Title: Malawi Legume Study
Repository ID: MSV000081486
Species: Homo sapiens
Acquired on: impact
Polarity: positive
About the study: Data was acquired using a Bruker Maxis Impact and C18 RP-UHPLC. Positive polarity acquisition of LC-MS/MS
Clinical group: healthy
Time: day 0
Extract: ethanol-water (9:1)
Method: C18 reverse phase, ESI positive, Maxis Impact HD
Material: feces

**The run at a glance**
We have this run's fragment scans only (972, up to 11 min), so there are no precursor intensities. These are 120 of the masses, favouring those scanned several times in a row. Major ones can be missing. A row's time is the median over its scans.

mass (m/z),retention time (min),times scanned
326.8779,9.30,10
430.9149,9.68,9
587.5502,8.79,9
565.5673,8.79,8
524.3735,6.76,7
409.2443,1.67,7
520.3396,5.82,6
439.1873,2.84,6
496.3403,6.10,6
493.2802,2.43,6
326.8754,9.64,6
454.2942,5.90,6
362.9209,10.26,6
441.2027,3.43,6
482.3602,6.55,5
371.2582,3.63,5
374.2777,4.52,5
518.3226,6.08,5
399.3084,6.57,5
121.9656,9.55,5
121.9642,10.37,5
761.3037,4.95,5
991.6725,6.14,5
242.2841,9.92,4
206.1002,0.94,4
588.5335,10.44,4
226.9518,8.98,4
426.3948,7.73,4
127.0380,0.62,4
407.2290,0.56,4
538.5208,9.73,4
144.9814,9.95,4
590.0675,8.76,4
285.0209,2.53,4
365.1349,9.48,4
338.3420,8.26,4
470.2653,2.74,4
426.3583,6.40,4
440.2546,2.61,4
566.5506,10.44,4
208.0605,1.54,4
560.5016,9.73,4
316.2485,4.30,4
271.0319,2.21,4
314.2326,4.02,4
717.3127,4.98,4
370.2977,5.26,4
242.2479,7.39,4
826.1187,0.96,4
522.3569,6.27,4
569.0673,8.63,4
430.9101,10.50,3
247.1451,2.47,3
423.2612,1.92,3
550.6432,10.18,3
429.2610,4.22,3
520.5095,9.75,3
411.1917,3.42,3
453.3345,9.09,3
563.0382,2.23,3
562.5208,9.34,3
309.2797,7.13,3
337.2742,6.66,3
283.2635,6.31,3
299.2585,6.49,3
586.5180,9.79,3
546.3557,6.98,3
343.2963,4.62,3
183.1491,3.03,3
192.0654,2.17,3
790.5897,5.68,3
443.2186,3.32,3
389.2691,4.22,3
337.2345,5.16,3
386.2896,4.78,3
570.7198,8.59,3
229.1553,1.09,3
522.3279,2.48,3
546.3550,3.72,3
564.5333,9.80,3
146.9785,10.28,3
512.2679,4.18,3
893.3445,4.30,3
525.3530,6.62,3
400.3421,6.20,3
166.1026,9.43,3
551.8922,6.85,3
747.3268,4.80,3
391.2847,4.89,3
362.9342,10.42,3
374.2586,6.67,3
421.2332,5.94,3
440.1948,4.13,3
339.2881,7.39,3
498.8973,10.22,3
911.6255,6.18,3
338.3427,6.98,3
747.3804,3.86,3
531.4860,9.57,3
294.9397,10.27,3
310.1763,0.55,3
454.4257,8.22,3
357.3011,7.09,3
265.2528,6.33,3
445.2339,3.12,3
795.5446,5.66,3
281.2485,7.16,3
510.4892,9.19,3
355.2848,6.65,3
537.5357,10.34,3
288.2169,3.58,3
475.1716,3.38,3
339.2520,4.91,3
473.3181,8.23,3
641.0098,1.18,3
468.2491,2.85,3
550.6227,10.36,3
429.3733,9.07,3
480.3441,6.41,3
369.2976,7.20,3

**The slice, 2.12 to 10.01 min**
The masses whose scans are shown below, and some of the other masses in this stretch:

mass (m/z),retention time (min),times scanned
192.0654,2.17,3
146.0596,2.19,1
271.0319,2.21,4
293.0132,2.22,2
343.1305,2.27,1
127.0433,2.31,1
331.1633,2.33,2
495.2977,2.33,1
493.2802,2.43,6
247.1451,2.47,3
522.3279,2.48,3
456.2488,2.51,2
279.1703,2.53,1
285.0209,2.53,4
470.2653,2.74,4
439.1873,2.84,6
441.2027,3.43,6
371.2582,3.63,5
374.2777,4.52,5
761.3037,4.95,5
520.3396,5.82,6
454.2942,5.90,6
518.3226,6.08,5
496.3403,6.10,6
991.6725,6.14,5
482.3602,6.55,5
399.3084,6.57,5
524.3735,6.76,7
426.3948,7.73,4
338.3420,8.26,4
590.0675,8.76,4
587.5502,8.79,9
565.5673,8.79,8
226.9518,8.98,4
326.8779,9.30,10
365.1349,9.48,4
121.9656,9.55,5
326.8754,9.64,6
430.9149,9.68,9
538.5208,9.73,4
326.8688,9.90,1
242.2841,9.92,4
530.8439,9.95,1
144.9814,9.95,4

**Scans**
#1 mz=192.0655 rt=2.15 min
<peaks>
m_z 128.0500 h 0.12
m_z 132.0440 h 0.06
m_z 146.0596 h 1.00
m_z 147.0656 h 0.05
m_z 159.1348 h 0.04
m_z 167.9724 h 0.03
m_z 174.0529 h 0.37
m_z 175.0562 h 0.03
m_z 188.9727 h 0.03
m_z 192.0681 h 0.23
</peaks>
[M+H]+ of C10H9NO3; best candidate, uncertain: (2-oxo-2,3-dihydro-1H-indol-3-yl)acetic acid, O=C(O)CC1C(O)=Nc2ccccc21. This scan alone may not settle the call. (p = 0.57).
Peaks: 128.0500 C9H6N+; 132.0440 C8H6NO+; 146.0596 C9H8NO+
Structure candidates for C10H9NO3 [M+H]+, most likely first: (2-oxo-2,3-dihydro-1H-indol-3-yl)acetic acid, O=C(O)CC1C(O)=Nc2ccccc21: 0.57; 5-hydroxyindole-3-acetic acid, O=C(O)Cc1c[nH]c2ccc(O)cc12: 0.04; other: 0.39

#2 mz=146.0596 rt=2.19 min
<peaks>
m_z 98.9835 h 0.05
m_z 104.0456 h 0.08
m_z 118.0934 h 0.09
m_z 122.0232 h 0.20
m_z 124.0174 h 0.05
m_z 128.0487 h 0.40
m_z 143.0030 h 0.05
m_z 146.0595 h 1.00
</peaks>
The ion is C9H8NO+. Possibly formed in the source.

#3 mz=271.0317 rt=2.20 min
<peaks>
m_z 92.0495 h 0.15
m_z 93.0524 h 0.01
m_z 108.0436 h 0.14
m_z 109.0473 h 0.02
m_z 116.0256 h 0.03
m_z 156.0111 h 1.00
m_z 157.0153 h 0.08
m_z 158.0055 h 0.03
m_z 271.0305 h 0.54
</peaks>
[M+H]+ of sulfamethizole (C9H10N4O2S2); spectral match. Cc1nnc(NS(=O)(=O)c2ccc(N)cc2)s1. Belongs to Benzenoids > Benzene and substituted derivatives.
Peaks: 92.0495 C6H6N+ from *c1ccc(N)cc1; 108.0436 C6H6NO+; 156.0111 C6H6NO2S+ from *S(=O)(=O)c1ccc(N)cc1; 271.0305 precursor

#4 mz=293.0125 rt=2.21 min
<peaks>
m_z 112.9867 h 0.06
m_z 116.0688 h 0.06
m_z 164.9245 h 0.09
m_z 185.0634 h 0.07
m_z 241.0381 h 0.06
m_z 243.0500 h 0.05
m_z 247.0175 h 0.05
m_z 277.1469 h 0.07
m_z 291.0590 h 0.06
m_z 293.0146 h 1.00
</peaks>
Comes out with scan 3, and the two masses fit one molecule, C9H10N4O2S2, as [M+H]+ there and [M+Na]+ here. So this ion is probably C9H10N4NaO2S2+.

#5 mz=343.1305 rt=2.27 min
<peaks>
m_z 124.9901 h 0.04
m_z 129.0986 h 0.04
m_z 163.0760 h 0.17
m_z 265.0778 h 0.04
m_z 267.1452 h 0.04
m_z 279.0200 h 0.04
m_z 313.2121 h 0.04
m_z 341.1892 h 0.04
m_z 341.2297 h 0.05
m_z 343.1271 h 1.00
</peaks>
Tentative composition C18H19N2O5+. This scan alone may not settle the call.

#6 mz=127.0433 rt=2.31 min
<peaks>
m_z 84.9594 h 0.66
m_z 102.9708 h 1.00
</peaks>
Reads as inorganic or metal-containing ion. This scan alone may not settle the call. (p = 0.78)

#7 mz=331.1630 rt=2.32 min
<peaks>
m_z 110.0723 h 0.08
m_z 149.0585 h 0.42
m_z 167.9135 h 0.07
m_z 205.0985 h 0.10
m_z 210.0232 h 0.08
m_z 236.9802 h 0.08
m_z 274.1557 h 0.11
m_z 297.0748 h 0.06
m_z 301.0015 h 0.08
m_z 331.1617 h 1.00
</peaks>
Tentative composition C16H24N2NaO4+. This scan alone may not settle the call.

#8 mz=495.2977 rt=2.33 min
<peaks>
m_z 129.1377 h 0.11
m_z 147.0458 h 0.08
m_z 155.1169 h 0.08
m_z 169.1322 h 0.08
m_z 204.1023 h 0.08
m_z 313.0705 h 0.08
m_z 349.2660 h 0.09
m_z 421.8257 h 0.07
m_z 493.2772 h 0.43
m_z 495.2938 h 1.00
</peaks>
Tentative composition C28H39N4O4+. This scan alone may not settle the call.

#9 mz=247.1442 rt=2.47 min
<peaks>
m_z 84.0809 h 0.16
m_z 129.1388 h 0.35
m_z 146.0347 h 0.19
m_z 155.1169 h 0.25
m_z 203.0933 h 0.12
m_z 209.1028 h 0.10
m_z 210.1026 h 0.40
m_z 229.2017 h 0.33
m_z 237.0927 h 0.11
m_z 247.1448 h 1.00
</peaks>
Tentative composition C14H19N2O2+. This scan alone may not settle the call.

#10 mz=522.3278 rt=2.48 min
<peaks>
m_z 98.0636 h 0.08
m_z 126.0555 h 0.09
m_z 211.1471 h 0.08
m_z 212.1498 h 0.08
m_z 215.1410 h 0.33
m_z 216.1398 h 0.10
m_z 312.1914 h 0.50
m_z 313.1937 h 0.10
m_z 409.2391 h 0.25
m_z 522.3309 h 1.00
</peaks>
Ion C26H44N5O6+, likely [M+H]+ of C26H43N5O6; structure open. (p = 0.93). Class: Polypeptides. This scan alone may not settle the call.
Peaks: 126.0555 C6H8NO2+; 211.1471 C16H19+; 212.1498 C9H18N5O+; 215.1410 C13H17N3+•; 312.1914 C15H26N3O4+; 522.3309 precursor
Structure candidates for C26H43N5O6 [M+H]+, most likely first: CCC(C)C(N)C(=O)N1CCCC1C(=O)N1CCCC1C(=O)N1CCCC1C(=O)NC(C(=O)O)C(C)C (in silico): 0.08; CC(C)CC(N)C(=O)N1CCCC1C(=O)N1CCCC1C(=O)N1CCCC1C(=O)NC(C(=O)O)C(C)C (in silico): 0.07; other: 0.85

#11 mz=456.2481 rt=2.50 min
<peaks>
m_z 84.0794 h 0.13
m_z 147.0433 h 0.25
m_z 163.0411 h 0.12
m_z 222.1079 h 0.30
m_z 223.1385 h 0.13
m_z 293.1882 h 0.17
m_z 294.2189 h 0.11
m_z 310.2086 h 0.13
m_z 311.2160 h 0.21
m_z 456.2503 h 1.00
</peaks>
Tentative composition C25H34N3O5+. This scan alone may not settle the call.

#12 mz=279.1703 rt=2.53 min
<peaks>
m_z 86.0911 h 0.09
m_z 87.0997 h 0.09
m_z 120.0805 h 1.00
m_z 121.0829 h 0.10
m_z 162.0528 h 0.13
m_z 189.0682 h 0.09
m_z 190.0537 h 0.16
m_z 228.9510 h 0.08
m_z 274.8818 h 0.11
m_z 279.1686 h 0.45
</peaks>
Ion C15H23N2O3+, likely [M+H]+ of C15H22N2O3; structure open. (p = 0.77). Class: Carboxylic acids and derivatives.
Peaks: 120.0805 C8H10N+; 279.1686 precursor

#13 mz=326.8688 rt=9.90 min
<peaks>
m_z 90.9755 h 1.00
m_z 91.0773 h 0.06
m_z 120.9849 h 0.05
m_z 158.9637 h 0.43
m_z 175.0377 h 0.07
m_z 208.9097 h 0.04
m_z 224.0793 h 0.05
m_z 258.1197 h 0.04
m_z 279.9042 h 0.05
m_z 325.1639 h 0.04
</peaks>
Reads as inorganic or metal-containing ion. This scan alone may not settle the call. (p = 0.78)

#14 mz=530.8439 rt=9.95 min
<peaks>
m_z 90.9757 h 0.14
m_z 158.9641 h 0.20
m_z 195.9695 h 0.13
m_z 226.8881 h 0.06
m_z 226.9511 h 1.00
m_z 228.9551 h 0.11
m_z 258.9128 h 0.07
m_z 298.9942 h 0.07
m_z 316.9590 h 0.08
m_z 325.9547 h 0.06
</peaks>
Reads as inorganic or metal-containing ion. (p = 0.65)

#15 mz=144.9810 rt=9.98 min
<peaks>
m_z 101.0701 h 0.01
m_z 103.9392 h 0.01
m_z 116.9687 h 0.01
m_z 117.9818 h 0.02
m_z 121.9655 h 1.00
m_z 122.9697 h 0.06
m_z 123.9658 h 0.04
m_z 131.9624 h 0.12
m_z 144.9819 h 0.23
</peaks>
Reads as inorganic or metal-containing ion. (p = 0.80)

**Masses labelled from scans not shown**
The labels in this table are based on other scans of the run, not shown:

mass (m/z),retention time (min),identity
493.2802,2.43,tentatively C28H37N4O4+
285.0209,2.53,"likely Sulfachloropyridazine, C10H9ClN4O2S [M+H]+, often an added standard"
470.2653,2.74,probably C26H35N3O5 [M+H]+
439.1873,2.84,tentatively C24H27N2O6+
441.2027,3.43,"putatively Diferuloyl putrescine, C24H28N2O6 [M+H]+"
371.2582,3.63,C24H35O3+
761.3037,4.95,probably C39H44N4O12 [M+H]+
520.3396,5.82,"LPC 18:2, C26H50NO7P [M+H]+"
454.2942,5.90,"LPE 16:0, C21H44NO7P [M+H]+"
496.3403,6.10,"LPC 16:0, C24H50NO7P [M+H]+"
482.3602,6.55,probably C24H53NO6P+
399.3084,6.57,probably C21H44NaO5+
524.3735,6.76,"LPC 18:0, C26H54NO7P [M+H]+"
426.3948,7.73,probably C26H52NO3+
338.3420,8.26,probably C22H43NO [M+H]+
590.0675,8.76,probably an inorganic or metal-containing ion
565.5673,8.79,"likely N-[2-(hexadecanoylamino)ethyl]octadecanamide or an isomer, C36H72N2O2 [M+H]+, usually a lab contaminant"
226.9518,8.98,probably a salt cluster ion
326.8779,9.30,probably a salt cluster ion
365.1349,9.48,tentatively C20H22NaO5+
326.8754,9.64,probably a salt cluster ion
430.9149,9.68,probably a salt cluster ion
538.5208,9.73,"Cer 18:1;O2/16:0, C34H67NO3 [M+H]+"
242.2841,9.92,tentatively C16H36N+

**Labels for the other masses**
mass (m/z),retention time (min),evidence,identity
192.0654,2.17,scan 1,"tentatively (2-oxo-2,3-dihydro-1H-indol-3-yl)acetic acid, C10H9NO3 [M+H]+"
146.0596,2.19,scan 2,probably C9H8NO+
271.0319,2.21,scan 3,"putatively sulfamethizole, C9H10N4O2S2 [M+H]+, often an added standard"
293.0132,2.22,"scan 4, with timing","probably [M+Na]+ of the molecule that gives 271.0319 (putatively sulfamethizole), often an added standard"
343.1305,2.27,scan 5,tentatively C18H19N2O5+
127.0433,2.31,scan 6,probably an inorganic or metal-containing ion
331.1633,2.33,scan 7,tentatively C16H24N2NaO4+
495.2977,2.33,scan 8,tentatively C28H39N4O4+
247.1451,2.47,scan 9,tentatively C14H19N2O2+
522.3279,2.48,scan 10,probably C26H43N5O6 [M+H]+
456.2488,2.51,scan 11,tentatively C25H34N3O5+
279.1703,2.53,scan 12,probably C15H22N2O3 [M+H]+
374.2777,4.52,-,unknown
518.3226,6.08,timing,probably [M+Na]+ of the molecule that gives 496.3403 (LPC 16:0)
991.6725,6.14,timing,probably [2M+H]+ of the molecule that gives 496.3403 (LPC 16:0)
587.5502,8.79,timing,"probably [M+Na]+ of the molecule that gives 565.5673 (likely N-[2-(hexadecanoylamino)ethyl]octadecanamide or an isomer), usually a lab contaminant"
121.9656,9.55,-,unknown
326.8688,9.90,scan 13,probably an inorganic or metal-containing ion
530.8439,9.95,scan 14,probably an inorganic or metal-containing ion
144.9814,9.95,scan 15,probably an inorganic or metal-containing ion

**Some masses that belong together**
- At 2.21 min, 2 masses probably come from one molecule, putatively sulfamethizole (C9H10N4O2S2), often an added standard: 271.0319 [M+H]+ and 293.0132 [M+Na]+.
- At 6.10 min, 3 masses probably come from one molecule, LPC 16:0 (C24H50NO7P): 496.3403 [M+H]+, 518.3226 [M+Na]+ and 991.6725 [2M+H]+.
- At 8.79 min, 2 masses probably come from one molecule, likely N-[2-(hexadecanoylamino)ethyl]octadecanamide or an isomer (C36H72N2O2), usually a lab contaminant: 565.5673 [M+H]+ and 587.5502 [M+Na]+.